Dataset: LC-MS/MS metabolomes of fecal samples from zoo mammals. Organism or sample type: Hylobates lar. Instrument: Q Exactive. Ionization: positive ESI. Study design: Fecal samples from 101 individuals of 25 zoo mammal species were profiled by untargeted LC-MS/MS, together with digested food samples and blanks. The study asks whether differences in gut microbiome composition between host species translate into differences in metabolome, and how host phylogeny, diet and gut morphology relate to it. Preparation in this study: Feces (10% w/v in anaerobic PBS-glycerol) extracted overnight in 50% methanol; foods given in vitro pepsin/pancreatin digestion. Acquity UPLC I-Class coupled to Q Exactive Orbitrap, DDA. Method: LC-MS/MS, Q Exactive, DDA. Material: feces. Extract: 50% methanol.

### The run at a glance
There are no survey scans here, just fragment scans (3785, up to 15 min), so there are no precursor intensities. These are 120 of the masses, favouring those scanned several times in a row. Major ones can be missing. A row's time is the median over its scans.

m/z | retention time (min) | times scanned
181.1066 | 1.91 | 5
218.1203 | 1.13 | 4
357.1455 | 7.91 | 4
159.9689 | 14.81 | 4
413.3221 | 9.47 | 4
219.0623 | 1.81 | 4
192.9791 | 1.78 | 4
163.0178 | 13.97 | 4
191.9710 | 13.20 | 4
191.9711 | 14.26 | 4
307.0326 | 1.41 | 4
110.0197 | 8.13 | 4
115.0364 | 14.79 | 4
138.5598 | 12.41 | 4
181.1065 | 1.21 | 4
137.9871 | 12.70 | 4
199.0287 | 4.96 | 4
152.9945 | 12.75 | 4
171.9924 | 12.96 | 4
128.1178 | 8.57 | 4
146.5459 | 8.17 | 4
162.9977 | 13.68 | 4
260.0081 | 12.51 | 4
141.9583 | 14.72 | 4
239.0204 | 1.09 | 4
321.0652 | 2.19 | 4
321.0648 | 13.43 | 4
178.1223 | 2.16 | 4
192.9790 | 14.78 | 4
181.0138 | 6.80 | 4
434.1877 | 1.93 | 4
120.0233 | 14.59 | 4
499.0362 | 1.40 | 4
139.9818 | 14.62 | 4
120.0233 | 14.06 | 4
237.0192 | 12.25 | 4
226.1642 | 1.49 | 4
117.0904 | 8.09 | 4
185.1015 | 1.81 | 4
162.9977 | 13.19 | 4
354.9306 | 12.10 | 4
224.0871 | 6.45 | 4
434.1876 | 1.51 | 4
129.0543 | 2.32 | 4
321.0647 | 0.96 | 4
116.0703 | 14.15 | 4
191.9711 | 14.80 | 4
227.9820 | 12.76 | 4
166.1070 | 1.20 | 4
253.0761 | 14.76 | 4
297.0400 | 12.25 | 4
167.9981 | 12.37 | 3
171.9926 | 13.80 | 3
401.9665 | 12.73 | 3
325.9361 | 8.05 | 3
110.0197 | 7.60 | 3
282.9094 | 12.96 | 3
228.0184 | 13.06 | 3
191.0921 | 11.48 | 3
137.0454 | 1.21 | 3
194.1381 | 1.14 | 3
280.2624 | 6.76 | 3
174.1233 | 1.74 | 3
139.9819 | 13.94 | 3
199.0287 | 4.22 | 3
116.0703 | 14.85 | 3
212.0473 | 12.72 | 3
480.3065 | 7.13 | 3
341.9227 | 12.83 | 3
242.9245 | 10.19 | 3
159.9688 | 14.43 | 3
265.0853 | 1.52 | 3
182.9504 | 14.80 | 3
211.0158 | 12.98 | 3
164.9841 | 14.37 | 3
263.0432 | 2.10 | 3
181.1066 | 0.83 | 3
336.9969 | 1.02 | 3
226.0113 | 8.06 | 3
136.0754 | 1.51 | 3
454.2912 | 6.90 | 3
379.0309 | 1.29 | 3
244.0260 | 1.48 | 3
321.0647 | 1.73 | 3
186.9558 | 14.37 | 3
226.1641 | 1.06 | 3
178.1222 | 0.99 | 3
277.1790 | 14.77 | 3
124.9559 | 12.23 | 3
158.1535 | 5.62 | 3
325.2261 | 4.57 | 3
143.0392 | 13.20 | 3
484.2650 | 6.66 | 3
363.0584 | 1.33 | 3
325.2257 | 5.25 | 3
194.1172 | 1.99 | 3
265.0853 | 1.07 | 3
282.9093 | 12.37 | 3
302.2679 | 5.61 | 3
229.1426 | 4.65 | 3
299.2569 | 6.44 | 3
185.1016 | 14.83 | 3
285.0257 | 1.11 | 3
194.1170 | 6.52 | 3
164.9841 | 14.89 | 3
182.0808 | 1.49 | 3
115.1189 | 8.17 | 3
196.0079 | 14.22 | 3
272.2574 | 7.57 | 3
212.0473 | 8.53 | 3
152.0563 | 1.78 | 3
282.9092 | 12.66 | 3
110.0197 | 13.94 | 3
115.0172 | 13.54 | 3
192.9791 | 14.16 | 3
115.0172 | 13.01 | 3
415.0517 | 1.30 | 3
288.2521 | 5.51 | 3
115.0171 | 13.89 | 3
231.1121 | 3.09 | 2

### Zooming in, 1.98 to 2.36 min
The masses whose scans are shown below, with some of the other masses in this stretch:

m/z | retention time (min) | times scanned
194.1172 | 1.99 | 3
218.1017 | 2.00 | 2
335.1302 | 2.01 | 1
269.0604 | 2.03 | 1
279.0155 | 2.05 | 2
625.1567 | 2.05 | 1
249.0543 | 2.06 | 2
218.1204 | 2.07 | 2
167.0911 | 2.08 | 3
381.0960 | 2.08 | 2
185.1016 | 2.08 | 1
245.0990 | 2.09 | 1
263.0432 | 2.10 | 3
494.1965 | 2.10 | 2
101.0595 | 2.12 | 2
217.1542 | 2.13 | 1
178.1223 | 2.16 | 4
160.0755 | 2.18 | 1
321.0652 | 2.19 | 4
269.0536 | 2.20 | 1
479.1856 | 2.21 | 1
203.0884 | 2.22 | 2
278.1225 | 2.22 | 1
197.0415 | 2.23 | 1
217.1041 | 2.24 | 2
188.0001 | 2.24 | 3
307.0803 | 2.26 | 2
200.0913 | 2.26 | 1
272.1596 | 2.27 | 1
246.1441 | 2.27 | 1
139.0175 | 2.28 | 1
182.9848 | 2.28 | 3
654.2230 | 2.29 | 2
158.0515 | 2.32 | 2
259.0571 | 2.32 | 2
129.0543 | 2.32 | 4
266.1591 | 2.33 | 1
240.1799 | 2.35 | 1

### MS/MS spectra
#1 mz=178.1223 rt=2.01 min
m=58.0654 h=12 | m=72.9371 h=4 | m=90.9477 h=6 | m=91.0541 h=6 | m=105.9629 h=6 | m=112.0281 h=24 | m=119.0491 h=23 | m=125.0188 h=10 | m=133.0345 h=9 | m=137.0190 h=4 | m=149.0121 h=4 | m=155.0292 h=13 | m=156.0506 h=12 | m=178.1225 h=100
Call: Ion formula probably C11H16NO+.

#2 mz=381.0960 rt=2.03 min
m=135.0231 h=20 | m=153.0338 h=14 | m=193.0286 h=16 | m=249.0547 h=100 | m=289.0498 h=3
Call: Losses from the precursor: C5H8O4 to 249.0547. Ranked ion formulas (unconfirmed): C21H17O7+ 0.84. Top candidate: [M+H]+ of C21H16O7.

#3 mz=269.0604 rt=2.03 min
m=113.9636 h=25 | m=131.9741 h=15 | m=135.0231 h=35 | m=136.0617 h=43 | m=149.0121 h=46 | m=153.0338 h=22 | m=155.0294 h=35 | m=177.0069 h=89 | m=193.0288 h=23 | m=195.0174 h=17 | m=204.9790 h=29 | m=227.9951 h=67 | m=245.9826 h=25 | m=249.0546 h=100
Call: Losses from the precursor: HF to 249.0546.

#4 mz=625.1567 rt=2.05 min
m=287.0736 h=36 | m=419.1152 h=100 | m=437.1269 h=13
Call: C22H34NaO19+; most likely C22H34O19 as [M+Na]+. No structure assigned. Estimated probability 0.81. Likely class: Organooxygen compounds.
Candidates for C22H34O19 [M+Na]+, with the chance of each:
  Ribocitrin, O=C(O)CCC(CC(=O)O)(OC1OC(CO)C(OC2OC(CO)C(O)C2OC2OC(CO)C(O)C2O)C1O)C(=O)O 0.46
  O=C(O)CCC(CC(=O)O)(OC1OC(CO)C(OC2OC(CO)C(O)C2O)C1OC1OC(CO)C(O)C1O)C(=O)O 0.18
  not listed 0.36
Annotated peaks:
  437.1269: C15H26NaO13+ loss of C7H8O6
  419.1152: C15H24NaO12+
  287.0736: C10H16NaO8+

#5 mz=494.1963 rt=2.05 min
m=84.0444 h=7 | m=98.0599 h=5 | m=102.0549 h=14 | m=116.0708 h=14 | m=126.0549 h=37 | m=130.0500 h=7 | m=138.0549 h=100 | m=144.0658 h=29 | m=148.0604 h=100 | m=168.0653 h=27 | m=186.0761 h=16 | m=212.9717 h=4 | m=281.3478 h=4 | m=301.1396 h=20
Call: Tentatively CC(=O)NC1C(O)OC(CO)C(O)C1OC(C)C(=O)NC(C)C(=O)NC(CCC(=O)O)C(=O)O or a related isomer (C19H31N3O12, [M+H]+). Estimated probability 0.58.
Annotated peaks:
  301.1396: C13H21N2O6+ loss of C6H11NO6
  186.0761: C8H12NO4+
  168.0653: C8H10NO3+
  148.0604: C5H10NO4+
  144.0658: C6H10NO3+
  138.0549: C7H8NO2+
  130.0500: C5H8NO3+
  126.0549: C6H8NO2+
  116.0708: C5H10NO2+
  102.0549: C4H8NO2+
  98.0599: C5H8NO+
  84.0444: C4H6NO+

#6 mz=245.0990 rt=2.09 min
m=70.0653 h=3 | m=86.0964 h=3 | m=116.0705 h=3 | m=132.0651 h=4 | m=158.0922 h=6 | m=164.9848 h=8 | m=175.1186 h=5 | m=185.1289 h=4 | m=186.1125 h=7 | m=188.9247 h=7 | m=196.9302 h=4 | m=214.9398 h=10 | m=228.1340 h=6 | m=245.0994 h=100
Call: Low-mass fragments fit 116.0705 C5H10NO2+, 86.0964 C5H12N+. Commonly read as 86.0964 (leucine or isoleucine immonium), though other structures fit.

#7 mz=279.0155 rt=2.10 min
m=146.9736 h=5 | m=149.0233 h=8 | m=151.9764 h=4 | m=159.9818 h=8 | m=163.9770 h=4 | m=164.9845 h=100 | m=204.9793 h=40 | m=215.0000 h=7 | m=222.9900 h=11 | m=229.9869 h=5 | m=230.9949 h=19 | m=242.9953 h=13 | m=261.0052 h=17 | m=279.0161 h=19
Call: Losses from the precursor: H2O to 261.0052, 2 H2O to 242.9953. Ranked ion formulas (unconfirmed): C12H8ClN2O4+ 0.40; C11H8N2O5P+ 0.19.

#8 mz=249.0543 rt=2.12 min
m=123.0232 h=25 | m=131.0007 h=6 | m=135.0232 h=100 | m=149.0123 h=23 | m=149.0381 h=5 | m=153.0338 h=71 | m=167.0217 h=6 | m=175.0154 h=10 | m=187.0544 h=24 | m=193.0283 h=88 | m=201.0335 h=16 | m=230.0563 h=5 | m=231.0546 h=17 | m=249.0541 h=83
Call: Probably not a sample metabolite as such: calcium adduct ion, CaC10H13N2O3+. Estimated probability 0.74.

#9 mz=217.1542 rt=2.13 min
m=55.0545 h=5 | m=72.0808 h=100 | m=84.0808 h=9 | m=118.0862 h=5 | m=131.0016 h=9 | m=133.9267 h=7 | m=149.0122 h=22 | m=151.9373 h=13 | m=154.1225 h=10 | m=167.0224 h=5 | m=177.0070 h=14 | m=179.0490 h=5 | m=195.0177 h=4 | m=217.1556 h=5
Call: C10H21N2O3+; most likely C10H20N2O3 as [M+H]+. No structure assigned. Estimated probability 0.98.
Annotated peaks:
  217.1556: C10H21N2O3+ (precursor)
  154.1225: C9H16NO+ loss of CH5NO2
  118.0862: C5H12NO2+ loss of C5H9NO
  84.0808: C5H10N+ loss of C5H11NO3
  72.0808: C4H10N+ loss of C6H11NO3
  55.0545: C4H7+ loss of C6H14N2O3

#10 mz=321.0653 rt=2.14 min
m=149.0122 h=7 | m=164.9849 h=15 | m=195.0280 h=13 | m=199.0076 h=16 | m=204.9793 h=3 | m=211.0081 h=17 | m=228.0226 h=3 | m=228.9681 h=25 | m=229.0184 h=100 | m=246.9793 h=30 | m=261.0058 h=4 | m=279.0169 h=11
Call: Probably not a sample metabolite as such: iron adduct ion, FeC15H18N2ONa+. Estimated probability 0.72.

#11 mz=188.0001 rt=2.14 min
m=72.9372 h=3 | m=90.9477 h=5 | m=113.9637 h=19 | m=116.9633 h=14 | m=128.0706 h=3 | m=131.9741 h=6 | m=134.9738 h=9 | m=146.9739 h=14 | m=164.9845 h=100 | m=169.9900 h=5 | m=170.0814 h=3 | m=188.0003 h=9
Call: Likely inorganic or metal-containing ion. Estimated probability 0.80.

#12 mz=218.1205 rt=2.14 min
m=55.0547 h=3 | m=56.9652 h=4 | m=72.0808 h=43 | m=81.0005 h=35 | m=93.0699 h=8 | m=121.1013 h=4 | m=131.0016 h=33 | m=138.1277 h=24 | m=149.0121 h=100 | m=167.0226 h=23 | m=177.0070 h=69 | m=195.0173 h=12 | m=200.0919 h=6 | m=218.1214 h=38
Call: Ion formula probably C10H20NO2S+. Much of the strong signal is not assigned to this ion.

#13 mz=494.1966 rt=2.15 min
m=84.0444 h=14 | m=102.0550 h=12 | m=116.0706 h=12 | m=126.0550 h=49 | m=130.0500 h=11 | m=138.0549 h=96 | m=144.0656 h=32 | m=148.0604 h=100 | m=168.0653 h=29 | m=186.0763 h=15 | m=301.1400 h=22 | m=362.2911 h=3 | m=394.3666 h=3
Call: Tentatively CC(=O)NC1C(O)OC(CO)C(O)C1OC(C)C(=O)NC(C)C(=O)NC(CCC(=O)O)C(=O)O or a related isomer (C19H31N3O12, [M+H]+). Estimated probability 0.58.
Annotated peaks:
  301.1400: C13H21N2O6+ loss of C6H11NO6
  186.0763: C8H12NO4+
  168.0653: C8H10NO3+
  148.0604: C5H10NO4+
  144.0656: C6H10NO3+
  138.0549: C7H8NO2+
  130.0500: C5H8NO3+
  126.0550: C6H8NO2+
  116.0706: C5H10NO2+
  102.0550: C4H8NO2+
  84.0444: C4H6NO+

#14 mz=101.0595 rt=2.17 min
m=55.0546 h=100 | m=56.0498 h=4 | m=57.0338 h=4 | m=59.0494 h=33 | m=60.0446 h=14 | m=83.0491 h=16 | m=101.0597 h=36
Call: Composition C5H9O2+; not identified further. Estimated probability 1.00. Likely class: Lactones. Possibly formed in the source.
Annotated peaks:
  101.0597: C5H9O2+ (precursor)
  83.0491: C5H7O+ loss of H2O
  59.0494: C3H7O+ loss of C2H2O
  57.0338: C3H5O+ loss of C2H4O
  55.0546: C4H7+ loss of CH2O2

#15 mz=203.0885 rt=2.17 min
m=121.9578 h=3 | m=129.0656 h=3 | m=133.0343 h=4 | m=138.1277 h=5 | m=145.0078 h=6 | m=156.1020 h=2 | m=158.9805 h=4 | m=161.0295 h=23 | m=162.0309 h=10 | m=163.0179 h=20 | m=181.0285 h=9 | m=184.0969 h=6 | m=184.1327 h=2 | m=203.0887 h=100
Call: Ion formula probably C7H16NaO5+. Another ion of the same compound would help confirm this.

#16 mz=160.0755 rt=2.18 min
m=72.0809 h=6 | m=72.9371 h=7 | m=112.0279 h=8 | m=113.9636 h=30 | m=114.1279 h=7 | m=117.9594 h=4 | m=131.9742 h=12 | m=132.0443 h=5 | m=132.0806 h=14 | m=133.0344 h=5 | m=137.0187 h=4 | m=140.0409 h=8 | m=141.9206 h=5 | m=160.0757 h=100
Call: Composition C10H10NO+; not identified further. This scan alone may not settle the call.

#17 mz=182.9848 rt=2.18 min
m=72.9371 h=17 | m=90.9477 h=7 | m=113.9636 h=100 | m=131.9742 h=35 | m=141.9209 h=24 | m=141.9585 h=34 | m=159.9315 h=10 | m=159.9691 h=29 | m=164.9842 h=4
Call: Likely inorganic or metal-containing ion. Estimated probability 0.80.

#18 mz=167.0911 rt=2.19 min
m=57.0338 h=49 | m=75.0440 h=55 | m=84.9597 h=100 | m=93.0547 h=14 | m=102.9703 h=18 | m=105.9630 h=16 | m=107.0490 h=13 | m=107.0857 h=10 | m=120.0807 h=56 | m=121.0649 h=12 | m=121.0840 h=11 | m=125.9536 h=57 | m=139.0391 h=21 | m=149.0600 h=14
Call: Low-mass fragments fit 93.0547 C3H9O3+, 75.0440 C3H7O2+.

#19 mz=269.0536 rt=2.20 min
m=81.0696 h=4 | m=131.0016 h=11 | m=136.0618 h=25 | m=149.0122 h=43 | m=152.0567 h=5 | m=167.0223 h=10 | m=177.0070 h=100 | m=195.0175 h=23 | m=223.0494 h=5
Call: Likely metal adduct ion. This scan alone may not settle the call. Estimated probability 0.75.

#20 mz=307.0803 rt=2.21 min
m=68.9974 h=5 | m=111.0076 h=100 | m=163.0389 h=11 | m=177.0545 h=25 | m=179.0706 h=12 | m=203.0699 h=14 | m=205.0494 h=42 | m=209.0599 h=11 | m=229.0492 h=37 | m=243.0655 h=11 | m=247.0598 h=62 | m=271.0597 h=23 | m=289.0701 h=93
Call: Composition C15H15O7+; not identified further. Estimated probability 0.99.
Annotated peaks:
  289.0701: C15H13O6+ loss of H2O
  271.0597: C15H11O5+ loss of 2 H2O
  247.0598: C13H11O5+ loss of C2H4O2
  243.0655: C14H11O4+ loss of CH2O2 + H2O
  229.0492: C13H9O4+ loss of C2H6O3
  209.0599: C14H9O2+
  205.0494: C11H9O4+ loss of C4H6O3
  203.0699: C12H11O3+ loss of C3H4O4
  179.0706: C10H11O3+ loss of C5H4O4
  177.0545: C10H9O3+ loss of C5H6O4
  163.0389: C9H7O3+ loss of C6H8O4
  111.0076: C5H3O3+ loss of C10H12O4
  68.9974: C3HO2+

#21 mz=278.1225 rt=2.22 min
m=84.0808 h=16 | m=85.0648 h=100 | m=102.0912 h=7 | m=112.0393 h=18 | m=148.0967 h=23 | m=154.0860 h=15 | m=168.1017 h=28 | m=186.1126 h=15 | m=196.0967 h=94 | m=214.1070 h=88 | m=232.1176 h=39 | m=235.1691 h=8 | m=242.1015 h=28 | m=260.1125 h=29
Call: C11H20NO7+; most likely C11H19NO7 as [M+H]+. No structure assigned. Estimated probability 0.99. Likely class: Carboxylic acids and derivatives.
Annotated peaks:
  260.1125: C11H18NO6+ loss of H2O
  242.1015: C11H16NO5+ loss of 2 H2O
  232.1176: C10H18NO5+ loss of CH2O2
  214.1070: C10H16NO4+ loss of CH2O2 + H2O
  196.0967: C10H14NO3+
  186.1126: C9H16NO3+ loss of C2H4O4
  168.1017: C9H14NO2+ loss of C2H6O5
  154.0860: C8H12NO2+ loss of C3H8O5
  148.0967: C6H14NO3+ loss of C5H6O4
  112.0393: C5H6NO2+ loss of C6H14O5
  102.0912: C5H12NO+ loss of C6H8O6
  85.0648: C5H9O+ loss of C6H11NO6
  84.0808: C5H10N+ loss of C6H10O7

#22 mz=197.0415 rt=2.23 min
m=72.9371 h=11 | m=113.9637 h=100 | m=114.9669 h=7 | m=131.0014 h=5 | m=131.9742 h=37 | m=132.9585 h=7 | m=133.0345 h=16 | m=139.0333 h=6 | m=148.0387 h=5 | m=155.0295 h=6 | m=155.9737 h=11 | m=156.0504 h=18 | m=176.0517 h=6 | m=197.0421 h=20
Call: Ion formula probably C7H10NaO5+. Another ion of the same compound would help confirm this. Much of the strong signal is not assigned to this ion.

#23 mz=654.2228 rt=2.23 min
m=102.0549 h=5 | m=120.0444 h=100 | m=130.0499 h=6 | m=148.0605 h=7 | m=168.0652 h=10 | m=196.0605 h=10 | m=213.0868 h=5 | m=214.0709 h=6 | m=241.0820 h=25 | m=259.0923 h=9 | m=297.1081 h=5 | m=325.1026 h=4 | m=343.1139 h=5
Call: Composition C27H36N5O14+; not identified further. Estimated probability 0.95.
Annotated peaks:
  343.1139: C14H19N2O8+
  325.1026: C14H17N2O7+
  297.1081: C13H17N2O6+
  259.0923: C10H15N2O6+
  241.0820: C10H13N2O5+
  214.0709: C9H12NO5+
  213.0868: C9H13N2O4+
  196.0605: C9H10NO4+
  168.0652: C8H10NO3+
  148.0605: C5H10NO4+
  130.0499: C5H8NO3+
  120.0444: C7H6NO+
  102.0549: C4H8NO2+

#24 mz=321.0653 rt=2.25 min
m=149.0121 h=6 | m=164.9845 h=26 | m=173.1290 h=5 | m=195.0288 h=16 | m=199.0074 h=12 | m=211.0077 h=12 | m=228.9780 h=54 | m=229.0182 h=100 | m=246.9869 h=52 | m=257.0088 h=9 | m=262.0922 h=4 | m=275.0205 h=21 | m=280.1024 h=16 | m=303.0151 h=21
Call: Probably not a sample metabolite as such: iron adduct ion, FeC15H18N2ONa+. This scan alone may not settle the call. Estimated probability 0.71.

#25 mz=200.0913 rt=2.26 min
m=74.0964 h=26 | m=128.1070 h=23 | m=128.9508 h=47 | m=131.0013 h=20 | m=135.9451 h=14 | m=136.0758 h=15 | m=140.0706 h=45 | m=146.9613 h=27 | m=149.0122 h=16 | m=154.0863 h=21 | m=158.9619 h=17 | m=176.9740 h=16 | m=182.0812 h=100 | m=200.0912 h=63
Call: Composition C9H14NO4+; not identified further. Estimated probability 0.96.
Annotated peaks:
  200.0912: C9H14NO4+ (precursor)
  182.0812: C9H12NO3+ loss of H2O
  154.0863: C8H12NO2+ loss of CH2O2
  140.0706: C7H10NO2+ loss of C2H4O2
  136.0758: C8H10NO+ loss of CH2O2 + H2O
  128.1070: C7H14NO+ loss of C2O3

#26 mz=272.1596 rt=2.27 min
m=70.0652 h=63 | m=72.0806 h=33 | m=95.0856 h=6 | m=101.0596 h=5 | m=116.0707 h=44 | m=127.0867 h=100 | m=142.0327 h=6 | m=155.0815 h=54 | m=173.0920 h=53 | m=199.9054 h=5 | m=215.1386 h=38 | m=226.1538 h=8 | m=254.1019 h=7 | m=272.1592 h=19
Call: Tentatively Gly-Pro-Val, CC(C)C(NC(=O)C1CCCN1C(=O)CN)C(=O)O or a related isomer (C12H21N3O4, [M+H]+). Estimated probability 0.65. Likely class: Polypeptides.
Annotated peaks:
  272.1592: C12H22N3O4+ (precursor)
  215.1386: C10H19N2O3+ loss of C2H3NO
  173.0920: C7H13N2O3+ loss of C5H9NO
  155.0815: C7H11N2O2+ loss of C5H11NO2
  127.0867: C6H11N2O+ loss of C6H11NO3
  116.0707: C5H10NO2+ loss of C7H12N2O2
  101.0596: C5H9O2+ loss of C7H13N3O2
  95.0856: C7H11+ loss of C5H11N3O4
  72.0806: C4H10N+
  70.0652: C4H8N+

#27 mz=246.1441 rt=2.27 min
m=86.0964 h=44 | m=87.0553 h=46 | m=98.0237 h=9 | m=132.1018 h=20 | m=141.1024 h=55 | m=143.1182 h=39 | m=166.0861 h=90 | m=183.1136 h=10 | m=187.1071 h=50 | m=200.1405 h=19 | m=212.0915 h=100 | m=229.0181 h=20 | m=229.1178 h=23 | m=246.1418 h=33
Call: C10H20N3O4+; most likely C10H19N3O4 as [M+H]+. No structure assigned. Estimated probability 0.95. Likely class: Carboxylic acids and derivatives.
Candidates for C10H19N3O4 [M+H]+, with the chance of each:
  Asparaginyl-Isoleucine, CCC(C)C(NC(=O)C(N)CC(N)=O)C(=O)O 0.18
  Asn-Leu, CC(C)CC(NC(=O)C(N)CC(N)=O)C(=O)O 0.04
  not listed 0.78
Annotated peaks:
  246.1418: C10H20N3O4+ (precursor)
  229.1178: C10H17N2O4+ loss of NH3
  187.1071: C8H15N2O3+ loss of C2H5NO
  183.1136: C9H15N2O2+ loss of CH5NO2
  166.0861: C9H12NO2+
  143.1182: C7H15N2O+ loss of C3H5NO3
  141.1024: C7H13N2O+ loss of C3H7NO3
  132.1018: C6H14NO2+ loss of C4H6N2O2
  98.0237: C4H4NO2+ loss of C6H16N2O2
  87.0553: C3H7N2O+ loss of C7H13NO3
  86.0964: C5H12N+ loss of C5H8N2O4

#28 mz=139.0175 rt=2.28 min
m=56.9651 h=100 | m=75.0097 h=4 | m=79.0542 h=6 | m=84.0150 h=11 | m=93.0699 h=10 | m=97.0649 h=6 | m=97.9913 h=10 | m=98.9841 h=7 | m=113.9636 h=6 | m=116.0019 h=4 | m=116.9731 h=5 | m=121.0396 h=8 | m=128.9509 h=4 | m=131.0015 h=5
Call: Probably not a sample metabolite as such: calcium adduct ion, CaC4H7N2O+. Estimated probability 0.92.

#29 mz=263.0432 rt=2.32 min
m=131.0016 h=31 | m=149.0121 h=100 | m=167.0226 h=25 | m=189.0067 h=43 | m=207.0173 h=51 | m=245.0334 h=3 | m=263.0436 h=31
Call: Likely metal adduct ion. Estimated probability 0.53.

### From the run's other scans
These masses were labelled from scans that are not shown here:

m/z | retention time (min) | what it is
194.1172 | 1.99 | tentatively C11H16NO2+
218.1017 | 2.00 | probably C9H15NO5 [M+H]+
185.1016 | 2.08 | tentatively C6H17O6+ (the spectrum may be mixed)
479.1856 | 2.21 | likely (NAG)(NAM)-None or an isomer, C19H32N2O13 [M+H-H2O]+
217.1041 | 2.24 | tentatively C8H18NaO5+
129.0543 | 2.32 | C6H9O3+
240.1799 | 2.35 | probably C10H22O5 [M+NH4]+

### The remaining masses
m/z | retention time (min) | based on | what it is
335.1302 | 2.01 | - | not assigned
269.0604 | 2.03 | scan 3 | not assigned
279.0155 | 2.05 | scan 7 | not assigned
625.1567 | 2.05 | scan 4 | probably C22H34O19 [M+Na]+
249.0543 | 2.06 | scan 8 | probably a calcium adduct ion
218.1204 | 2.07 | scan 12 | tentatively C10H20NO2S+ (the spectrum may be mixed)
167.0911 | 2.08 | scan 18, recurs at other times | not assigned (perhaps background, or a peak's tail)
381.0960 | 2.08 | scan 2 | not assigned
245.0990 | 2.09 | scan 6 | not assigned
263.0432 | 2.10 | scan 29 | probably a metal adduct ion
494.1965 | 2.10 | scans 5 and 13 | tentatively CC(=O)NC1C(O)OC(CO)C(O)C1OC(C)C(=O)NC(C)C(=O)NC(CCC(=O)O)C(=O)O or an isomer, C19H31N3O12 [M+H]+
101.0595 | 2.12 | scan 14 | C5H9O2+
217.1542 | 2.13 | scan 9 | probably C10H20N2O3 [M+H]+
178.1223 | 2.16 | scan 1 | tentatively C11H16NO+
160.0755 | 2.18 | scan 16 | probably C10H10NO+
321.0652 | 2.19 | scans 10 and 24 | probably an iron adduct ion
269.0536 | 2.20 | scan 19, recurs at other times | probably a metal adduct ion (perhaps background, or a peak's tail)
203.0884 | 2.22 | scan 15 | tentatively C7H16NaO5+
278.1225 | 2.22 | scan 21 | probably C11H19NO7 [M+H]+
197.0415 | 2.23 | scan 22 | tentatively C7H10NaO5+ (the spectrum may be mixed)
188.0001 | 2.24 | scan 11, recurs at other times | probably an inorganic or metal-containing ion (perhaps background, or a peak's tail)
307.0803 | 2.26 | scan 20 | C15H15O7+
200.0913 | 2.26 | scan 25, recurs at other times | C9H14NO4+ (perhaps background, or a peak's tail)
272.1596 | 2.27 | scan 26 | tentatively Gly-Pro-Val or an isomer, C12H21N3O4 [M+H]+
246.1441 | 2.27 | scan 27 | probably C10H19N3O4 [M+H]+
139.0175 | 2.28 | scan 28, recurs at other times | probably a calcium adduct ion (perhaps background, or a peak's tail)
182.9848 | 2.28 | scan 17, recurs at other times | probably an inorganic or metal-containing ion (perhaps background, or a peak's tail)
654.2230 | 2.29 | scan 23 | C27H36N5O14+
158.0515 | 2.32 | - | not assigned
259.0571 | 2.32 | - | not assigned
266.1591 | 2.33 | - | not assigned